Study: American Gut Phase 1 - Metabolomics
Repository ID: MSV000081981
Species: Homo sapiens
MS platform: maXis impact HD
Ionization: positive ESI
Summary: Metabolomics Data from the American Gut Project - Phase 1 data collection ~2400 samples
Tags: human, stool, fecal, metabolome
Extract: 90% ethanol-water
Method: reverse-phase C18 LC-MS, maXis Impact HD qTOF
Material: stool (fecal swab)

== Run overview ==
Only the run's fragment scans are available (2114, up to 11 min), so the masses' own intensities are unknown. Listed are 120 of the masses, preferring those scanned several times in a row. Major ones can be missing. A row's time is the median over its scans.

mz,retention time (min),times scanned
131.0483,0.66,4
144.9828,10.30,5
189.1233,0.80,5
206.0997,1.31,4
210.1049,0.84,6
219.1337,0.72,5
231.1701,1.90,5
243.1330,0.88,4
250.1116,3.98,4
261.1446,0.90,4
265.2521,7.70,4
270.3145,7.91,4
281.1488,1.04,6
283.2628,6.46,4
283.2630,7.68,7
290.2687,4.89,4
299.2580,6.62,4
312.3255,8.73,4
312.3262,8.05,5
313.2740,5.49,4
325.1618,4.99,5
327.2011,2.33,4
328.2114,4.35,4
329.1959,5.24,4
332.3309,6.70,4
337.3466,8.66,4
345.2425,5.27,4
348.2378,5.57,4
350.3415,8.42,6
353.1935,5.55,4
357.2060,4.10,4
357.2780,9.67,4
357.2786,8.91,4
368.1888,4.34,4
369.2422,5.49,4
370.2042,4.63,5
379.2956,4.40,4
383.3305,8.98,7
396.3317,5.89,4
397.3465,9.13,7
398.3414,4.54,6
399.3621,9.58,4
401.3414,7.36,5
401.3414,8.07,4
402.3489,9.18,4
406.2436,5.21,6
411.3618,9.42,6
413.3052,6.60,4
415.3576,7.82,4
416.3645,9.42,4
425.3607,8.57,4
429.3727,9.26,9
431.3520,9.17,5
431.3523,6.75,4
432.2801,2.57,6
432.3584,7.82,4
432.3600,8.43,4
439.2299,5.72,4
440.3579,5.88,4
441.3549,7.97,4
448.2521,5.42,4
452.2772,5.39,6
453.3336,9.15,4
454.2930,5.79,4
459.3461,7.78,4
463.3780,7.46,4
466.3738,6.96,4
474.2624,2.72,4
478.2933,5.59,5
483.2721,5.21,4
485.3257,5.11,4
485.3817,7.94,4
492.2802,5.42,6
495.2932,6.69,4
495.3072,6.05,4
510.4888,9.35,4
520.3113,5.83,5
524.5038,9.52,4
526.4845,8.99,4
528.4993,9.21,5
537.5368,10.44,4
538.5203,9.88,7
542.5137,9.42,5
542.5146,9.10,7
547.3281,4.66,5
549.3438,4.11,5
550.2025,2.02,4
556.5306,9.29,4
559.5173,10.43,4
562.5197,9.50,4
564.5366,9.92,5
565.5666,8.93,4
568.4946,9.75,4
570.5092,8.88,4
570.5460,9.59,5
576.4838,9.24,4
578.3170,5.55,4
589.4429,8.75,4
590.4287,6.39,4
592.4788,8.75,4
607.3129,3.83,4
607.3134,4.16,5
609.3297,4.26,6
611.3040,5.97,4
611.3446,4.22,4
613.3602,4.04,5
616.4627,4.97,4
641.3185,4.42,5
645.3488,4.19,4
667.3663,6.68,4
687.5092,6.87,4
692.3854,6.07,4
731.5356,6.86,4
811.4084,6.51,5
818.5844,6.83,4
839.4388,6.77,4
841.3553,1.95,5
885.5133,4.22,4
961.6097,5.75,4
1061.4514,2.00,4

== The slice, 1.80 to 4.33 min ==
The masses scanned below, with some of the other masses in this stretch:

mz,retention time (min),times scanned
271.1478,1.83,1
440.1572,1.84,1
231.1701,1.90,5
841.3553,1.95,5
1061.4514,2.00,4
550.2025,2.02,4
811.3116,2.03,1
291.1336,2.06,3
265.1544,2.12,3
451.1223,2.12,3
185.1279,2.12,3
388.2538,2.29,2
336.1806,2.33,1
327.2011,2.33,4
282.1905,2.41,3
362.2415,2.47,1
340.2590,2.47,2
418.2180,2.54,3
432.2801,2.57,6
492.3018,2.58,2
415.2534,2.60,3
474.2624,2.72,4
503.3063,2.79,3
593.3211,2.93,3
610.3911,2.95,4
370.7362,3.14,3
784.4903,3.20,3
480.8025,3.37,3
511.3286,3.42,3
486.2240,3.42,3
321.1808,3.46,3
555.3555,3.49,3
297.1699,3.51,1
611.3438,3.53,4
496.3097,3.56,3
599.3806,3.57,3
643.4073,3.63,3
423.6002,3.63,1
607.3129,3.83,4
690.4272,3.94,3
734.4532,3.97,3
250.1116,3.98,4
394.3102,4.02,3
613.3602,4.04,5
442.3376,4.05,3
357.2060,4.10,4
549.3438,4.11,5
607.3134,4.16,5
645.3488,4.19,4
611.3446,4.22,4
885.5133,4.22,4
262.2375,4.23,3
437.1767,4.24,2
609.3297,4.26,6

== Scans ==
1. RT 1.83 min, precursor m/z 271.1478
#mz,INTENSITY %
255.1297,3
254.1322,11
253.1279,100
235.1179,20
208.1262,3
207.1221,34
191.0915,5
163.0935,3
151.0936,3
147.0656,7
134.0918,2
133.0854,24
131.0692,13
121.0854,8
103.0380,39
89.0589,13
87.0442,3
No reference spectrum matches. No formula scored well. Fragments with one fitting formula: 121.0854 C5H13O3+, 89.0589 C4H9O2+.

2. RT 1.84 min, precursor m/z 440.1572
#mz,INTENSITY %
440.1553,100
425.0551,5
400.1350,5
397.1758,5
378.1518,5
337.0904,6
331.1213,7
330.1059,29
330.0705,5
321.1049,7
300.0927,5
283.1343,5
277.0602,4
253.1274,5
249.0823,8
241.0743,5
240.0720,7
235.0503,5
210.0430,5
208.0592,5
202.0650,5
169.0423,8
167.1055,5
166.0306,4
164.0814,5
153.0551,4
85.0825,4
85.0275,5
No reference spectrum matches. No formula scored well. Fragments with one fitting formula: 153.0551 C8H9O3+, 85.0275 C4H5O2+.

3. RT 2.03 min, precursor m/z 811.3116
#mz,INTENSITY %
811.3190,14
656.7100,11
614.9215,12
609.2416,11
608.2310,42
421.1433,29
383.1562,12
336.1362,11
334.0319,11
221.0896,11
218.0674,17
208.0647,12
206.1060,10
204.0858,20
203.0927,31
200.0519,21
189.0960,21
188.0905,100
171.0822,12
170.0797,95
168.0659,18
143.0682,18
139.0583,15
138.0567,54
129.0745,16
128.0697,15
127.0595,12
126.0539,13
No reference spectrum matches. No formula scored well. Neutral losses: C8H13NO5 to 608.2310. Fragments with one fitting formula: 168.0659 C8H10NO3+.

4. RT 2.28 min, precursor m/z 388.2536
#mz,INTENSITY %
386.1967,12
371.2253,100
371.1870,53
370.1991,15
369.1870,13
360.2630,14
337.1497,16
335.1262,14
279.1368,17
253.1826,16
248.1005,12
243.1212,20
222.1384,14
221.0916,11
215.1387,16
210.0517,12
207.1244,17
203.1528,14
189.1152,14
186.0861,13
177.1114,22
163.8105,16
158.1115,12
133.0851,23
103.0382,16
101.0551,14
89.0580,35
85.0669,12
Best ion formula, uncertain: C16H38NO9+. The call may need more than this one scan. Much of the strong signal is not assigned to this ion.

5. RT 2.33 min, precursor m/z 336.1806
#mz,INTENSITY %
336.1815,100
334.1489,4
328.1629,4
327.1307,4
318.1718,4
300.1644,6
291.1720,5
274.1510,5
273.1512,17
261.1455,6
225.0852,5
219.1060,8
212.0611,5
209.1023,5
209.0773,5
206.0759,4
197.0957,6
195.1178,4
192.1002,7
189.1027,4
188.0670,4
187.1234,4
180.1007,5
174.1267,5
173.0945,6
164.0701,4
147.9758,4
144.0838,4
Best ion formula, uncertain: C18H26NO5+.

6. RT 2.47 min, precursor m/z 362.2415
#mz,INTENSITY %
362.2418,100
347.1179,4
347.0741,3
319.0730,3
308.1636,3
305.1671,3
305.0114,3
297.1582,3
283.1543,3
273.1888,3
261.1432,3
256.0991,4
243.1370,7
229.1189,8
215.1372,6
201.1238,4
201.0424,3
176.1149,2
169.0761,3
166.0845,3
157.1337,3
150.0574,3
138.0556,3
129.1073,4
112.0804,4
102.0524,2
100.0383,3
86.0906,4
Best ion formula, uncertain: C18H33N3NaO3+. This ion alone may not settle the call.

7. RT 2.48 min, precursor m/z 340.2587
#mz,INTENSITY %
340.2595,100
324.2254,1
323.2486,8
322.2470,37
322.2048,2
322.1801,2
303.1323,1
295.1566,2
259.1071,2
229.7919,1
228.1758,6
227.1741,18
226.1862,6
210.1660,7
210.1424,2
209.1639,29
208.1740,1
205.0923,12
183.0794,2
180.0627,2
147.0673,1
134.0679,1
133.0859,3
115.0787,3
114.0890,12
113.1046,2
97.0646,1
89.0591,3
Likely formula C18H33N3O3 ([M+H]+, ion C18H34N3O3+). This scan alone may not settle the call.
Ranked candidates for C18H33N3O3 [M+H]+:
  O=C1CCCCCNC(=O)CCCCCNC(=O)CCCCCN1 (0.15)
  O=C1CCCCCNC(=O)CCCCC(=O)NCCCCCCN1 (in silico) (0.11)
  other (0.74)
Fragment ions:
  183.0794 C13H11O+
  209.1639 C12H21N2O+
  227.1741 C12H23N2O2+
  322.2470 C18H32N3O2+
  340.2595 precursor

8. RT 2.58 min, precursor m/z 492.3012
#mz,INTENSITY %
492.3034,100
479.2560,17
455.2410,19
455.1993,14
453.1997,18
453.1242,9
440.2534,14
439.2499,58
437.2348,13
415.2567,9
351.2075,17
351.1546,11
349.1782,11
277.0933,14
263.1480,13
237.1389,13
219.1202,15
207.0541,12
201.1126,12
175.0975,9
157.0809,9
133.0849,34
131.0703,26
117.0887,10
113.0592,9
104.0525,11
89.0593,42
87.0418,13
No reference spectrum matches. No formula scored well. Fragments with one fitting formula: 131.0703 C6H11O3+, 89.0593 C4H9O2+.

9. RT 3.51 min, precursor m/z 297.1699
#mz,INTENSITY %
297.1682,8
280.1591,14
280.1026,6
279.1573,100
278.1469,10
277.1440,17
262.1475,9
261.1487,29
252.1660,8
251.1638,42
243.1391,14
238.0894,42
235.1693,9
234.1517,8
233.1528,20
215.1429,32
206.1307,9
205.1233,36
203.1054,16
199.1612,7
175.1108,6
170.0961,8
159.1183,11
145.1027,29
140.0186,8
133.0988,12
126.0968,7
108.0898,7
Likely formula C16H24O5 ([M+H]+, ion C16H25O5+).
Ranked candidates for C16H24O5 [M+H]+:
  CCCC12CCC3C(C)CCC4CC(=O)OC(O1)C43OO2 (0.15)
  other (0.85)
Fragment ions:
  175.1108 C12H15O+
  203.1054 C13H15O2+
  215.1429 C15H19O+
  233.1528 C15H21O2+
  235.1693 C15H23O2+
  251.1638 C15H23O3+
  261.1487 C16H21O3+
  279.1573 C16H23O4+
  297.1682 precursor

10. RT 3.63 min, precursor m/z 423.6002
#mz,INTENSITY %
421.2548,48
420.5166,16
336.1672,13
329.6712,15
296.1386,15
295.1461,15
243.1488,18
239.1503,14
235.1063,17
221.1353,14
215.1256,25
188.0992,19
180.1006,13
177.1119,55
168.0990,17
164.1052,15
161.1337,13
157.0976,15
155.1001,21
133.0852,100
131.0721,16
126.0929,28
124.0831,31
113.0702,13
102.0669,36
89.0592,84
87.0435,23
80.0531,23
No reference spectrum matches. No formula scored well. Fragments with one fitting formula: 113.0702 C5H9N2O+, 89.0592 C4H9O2+, 87.0435 C4H7O2+.

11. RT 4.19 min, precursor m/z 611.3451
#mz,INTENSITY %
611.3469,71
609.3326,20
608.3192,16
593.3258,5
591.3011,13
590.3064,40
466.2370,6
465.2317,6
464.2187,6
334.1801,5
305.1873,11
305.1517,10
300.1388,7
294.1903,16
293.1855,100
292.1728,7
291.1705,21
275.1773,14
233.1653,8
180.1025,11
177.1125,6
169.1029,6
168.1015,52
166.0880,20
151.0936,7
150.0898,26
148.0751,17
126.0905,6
Likely formula C33H46N4O7 ([M+H]+, ion C33H47N4O7+). Likely class: Tetrapyrroles and derivatives. This scan alone may not settle the call.
Fragment ions:
  126.0905 C7H12NO+
  148.0751 C9H10NO+
  150.0898 C7H10N4+•
  168.1015 C9H14NO2+
  180.1025 C10H14NO2+
  233.1653 C14H21N2O+
  275.1773 C21H23+
  291.1705 C16H23N2O3+
  293.1855 C16H25N2O3+
  300.1388 C21H18NO+
  305.1873 C20H23N3+•
  334.1801 C22H24NO2+
  465.2317 C22H33N4O7+
  466.2370 C31H32NO3+
  611.3469 precursor

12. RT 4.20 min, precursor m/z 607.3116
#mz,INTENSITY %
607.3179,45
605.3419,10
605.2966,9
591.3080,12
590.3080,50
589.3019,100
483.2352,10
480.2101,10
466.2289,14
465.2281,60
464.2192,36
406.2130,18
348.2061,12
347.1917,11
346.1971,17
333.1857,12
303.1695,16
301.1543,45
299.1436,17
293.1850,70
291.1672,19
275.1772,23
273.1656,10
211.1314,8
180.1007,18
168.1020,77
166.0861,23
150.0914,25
Best ion formula, uncertain: C33H43N4O7+.
Fragment ions:
  150.0914 C9H12NO+
  166.0861 C9H12NO2+
  168.1020 C9H14NO2+
  180.1007 C10H14NO2+
  275.1772 C21H23+
  293.1850 C16H25N2O3+
  299.1436 C22H19O+
  301.1543 C17H21N2O3+
  303.1695 C17H23N2O3+
  333.1857 C23H25O2+
  346.1971 C15H28N3O6+
  347.1917 C14H27N4O6+
  348.2061 C22H26N3O+
  406.2130 C24H28N3O3+
  465.2281 C28H33O6+
  480.2101 C26H30N3O6+
  483.2352 C28H35O7+
  589.3019 C33H41N4O6+
  590.3080 C33H42N4O6+•
  607.3179 precursor

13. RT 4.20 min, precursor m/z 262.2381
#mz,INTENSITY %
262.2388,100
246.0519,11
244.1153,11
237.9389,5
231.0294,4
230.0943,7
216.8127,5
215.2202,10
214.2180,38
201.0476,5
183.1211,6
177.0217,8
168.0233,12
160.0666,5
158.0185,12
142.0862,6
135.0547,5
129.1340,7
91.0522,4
Best ion formula, uncertain: C14H32NO3+. This scan alone may not settle the call.

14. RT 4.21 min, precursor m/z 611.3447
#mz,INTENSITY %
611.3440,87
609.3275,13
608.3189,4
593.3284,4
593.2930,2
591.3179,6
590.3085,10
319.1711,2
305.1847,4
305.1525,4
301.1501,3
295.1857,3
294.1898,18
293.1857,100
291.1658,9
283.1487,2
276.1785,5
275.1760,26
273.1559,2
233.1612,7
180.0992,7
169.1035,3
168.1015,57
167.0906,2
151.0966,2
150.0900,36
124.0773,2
Likely formula C33H46N4O7 ([M+H]+, ion C33H47N4O7+). Likely class: Tetrapyrroles and derivatives.
Fragment ions:
  150.0900 C7H10N4+•
  168.1015 C9H14NO2+
  233.1612 C9H21N4O3+
  275.1760 C16H23N2O2+
  291.1658 C11H23N4O5+
  293.1857 C16H25N2O3+
  305.1847 C17H25N2O3+
  611.3440 precursor

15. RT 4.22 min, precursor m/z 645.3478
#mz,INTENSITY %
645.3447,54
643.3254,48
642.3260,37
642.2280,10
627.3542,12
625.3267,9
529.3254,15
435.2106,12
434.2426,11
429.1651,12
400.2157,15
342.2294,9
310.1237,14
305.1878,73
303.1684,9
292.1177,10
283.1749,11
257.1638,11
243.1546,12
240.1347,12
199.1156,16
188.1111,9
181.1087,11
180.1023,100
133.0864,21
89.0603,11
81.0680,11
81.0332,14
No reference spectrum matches. No formula scored well. Fragments with one fitting formula: 133.0864 C6H13O3+, 89.0603 C4H9O2+.

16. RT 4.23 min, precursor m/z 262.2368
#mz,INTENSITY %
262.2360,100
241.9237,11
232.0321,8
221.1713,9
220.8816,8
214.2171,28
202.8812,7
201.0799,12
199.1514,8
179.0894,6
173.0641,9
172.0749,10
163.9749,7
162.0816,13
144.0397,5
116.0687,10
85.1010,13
Best ion formula, uncertain: C14H32NO3+. This scan alone may not settle the call.

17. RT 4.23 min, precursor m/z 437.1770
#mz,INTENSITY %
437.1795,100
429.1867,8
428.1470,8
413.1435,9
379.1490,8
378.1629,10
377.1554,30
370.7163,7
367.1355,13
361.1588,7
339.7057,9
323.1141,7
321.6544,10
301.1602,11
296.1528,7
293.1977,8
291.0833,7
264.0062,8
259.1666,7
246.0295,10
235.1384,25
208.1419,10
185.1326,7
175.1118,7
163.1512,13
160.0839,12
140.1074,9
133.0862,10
Best ion formula, uncertain: C20H30NaO9+. This scan alone may not settle the call.

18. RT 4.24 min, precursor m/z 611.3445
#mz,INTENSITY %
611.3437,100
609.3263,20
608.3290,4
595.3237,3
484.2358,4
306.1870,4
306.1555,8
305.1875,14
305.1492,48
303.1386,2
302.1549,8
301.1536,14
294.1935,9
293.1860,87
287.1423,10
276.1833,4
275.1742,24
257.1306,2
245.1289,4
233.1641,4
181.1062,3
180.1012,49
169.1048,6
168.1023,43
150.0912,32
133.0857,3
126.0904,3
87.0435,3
Likely formula C33H46N4O7 ([M+H]+, ion C33H47N4O7+). Likely class: Tetrapyrroles and derivatives. This scan alone may not settle the call.
Fragment ions:
  150.0912 C9H12NO+
  168.1023 C9H14NO2+
  180.1012 C10H14NO2+
  233.1641 C14H21N2O+
  245.1289 C14H17N2O2+
  275.1742 C16H23N2O2+
  287.1423 C21H19O+
  293.1860 C16H25N2O3+
  294.1935 C16H26N2O3+•
  301.1536 C17H21N2O3+
  302.1549 C21H20NO+
  305.1492 C16H21N2O4+
  611.3437 precursor

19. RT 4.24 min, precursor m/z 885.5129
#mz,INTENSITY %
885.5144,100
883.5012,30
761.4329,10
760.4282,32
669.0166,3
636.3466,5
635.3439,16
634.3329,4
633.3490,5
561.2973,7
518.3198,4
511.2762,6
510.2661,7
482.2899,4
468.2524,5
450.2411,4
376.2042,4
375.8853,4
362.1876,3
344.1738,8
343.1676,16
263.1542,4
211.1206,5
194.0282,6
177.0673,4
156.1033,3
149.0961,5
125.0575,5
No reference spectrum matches. No formula scored well. Fragments with one fitting formula: 149.0961 C10H13O+.

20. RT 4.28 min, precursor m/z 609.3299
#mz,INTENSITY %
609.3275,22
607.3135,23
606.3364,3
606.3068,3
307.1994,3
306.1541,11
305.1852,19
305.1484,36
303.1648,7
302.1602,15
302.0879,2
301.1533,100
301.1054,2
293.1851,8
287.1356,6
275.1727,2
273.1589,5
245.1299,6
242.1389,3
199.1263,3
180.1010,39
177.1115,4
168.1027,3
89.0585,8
Likely formula C33H44N4O7 ([M+H]+, ion C33H45N4O7+). Likely class: Tetrapyrroles and derivatives. This scan alone may not settle the call.
Fragment ions:
  180.1010 C10H14NO2+
  273.1589 C16H21N2O2+
  293.1851 C16H25N2O3+
  301.1533 C17H21N2O3+
  302.1602 C14H24NO6+
  305.1484 C16H21N2O4+
  305.1852 C17H25N2O3+
  609.3275 precursor

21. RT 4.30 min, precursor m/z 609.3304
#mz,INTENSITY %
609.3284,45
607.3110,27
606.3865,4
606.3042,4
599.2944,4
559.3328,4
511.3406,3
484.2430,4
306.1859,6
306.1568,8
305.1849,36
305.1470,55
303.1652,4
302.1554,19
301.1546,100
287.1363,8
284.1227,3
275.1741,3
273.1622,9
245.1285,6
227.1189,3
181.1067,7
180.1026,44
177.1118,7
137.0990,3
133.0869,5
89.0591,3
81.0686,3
Likely formula C33H44N4O7 ([M+H]+, ion C33H45N4O7+). This scan alone may not settle the call.
Ranked candidates for C33H44N4O7 [M+H]+:
  CCC1=C(C)C(Cc2[nH]c(Cc3[nH]c(CC4NC(=O)C(C)=C4CCO)c(C)c3CCC(=O)O)c(CCC(=O)O)c2C)NC1=O (0.19)
  CC=C1C(=O)NC(Cc2[nH]c(Cc3[nH]c(=CC4NC(=O)C(C)C4CC)c(=CO)c3CCC(=O)O)c(CCC(=O)O)c2C)C1C (0.03)
  CCC1C(=O)NC(Cc2[nH]c(Cc3[nH]c(C=C4NC(=O)C(C)C4CC)c(C)c3CCC(=O)O)c(CCC(=O)O)c2C)C1=CO (0.03)
  other (0.75)
Fragment ions:
  180.1026 C10H14NO2+
  245.1285 C14H17N2O2+
  273.1622 C21H21+
  301.1546 C17H21N2O3+
  303.1652 C12H23N4O5+
  305.1849 C17H25N2O3+
  609.3284 precursor

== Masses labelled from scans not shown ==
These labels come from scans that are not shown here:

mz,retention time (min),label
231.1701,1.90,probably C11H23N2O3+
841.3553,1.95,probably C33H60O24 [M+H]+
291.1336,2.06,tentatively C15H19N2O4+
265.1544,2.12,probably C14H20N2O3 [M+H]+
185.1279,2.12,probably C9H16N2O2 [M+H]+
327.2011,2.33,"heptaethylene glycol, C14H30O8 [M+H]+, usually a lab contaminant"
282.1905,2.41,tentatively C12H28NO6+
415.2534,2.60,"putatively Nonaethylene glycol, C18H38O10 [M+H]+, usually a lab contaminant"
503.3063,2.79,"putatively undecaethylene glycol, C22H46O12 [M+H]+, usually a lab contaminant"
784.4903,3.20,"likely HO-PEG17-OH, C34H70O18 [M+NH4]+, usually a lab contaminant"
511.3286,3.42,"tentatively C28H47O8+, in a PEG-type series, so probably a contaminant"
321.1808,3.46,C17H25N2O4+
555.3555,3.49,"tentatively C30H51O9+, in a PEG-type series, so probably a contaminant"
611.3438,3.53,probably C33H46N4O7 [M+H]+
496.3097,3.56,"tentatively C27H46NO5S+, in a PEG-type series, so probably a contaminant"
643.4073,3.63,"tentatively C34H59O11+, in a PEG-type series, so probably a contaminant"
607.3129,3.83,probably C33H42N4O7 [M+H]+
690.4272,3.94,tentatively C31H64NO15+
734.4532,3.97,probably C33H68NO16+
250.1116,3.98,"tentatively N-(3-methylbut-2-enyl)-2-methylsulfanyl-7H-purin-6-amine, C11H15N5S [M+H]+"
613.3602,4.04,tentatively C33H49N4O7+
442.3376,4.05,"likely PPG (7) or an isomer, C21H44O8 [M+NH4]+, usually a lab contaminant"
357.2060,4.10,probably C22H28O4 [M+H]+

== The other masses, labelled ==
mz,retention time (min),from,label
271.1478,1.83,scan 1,unknown
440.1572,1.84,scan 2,unknown
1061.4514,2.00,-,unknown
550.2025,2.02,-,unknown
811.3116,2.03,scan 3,unknown
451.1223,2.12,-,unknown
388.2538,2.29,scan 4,tentatively C16H38NO9+ (the spectrum may be mixed)
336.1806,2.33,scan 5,tentatively C18H26NO5+
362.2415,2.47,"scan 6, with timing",probably [M+Na]+ of the molecule that gives 340.2590 (C18H33N3O3)
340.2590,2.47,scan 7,probably C18H33N3O3 [M+H]+
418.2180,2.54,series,"likely an ethoxylated polymer, one of a series with steps of C2H4O"
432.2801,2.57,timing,"probably [M+NH4]+ of the molecule that gives 415.2534 (putatively Nonaethylene glycol), usually a lab contaminant"
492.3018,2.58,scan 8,unknown
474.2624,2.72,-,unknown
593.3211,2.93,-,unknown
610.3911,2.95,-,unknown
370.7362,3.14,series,"likely an ethoxylated polymer, one of a series with steps of C2H4O"
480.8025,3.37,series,"likely an ethoxylated polymer, one of a series with steps of C2H4O"
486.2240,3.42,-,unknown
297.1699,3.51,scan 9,probably C16H24O5 [M+H]+
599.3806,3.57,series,"likely an ethoxylated polymer, one of a series with steps of C2H4O"
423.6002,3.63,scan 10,unknown
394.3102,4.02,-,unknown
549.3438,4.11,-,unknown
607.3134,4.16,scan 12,tentatively C33H43N4O7+
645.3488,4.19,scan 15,unknown
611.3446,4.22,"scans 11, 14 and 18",probably C33H46N4O7 [M+H]+
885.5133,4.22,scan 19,unknown
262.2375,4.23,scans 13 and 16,tentatively C14H32NO3+
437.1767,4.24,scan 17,tentatively C20H30NaO9+
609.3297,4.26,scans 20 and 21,probably C33H44N4O7 [M+H]+

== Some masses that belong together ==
- At 2.47 min, 2 masses probably come from one molecule, C18H33N3O3: 340.2590 [M+H]+ and 362.2415 [M+Na]+.
- At 2.60 min, 2 masses probably come from one molecule, putatively Nonaethylene glycol (C18H38O10), usually a lab contaminant: 415.2534 [M+H]+ and 432.2801 [M+NH4]+.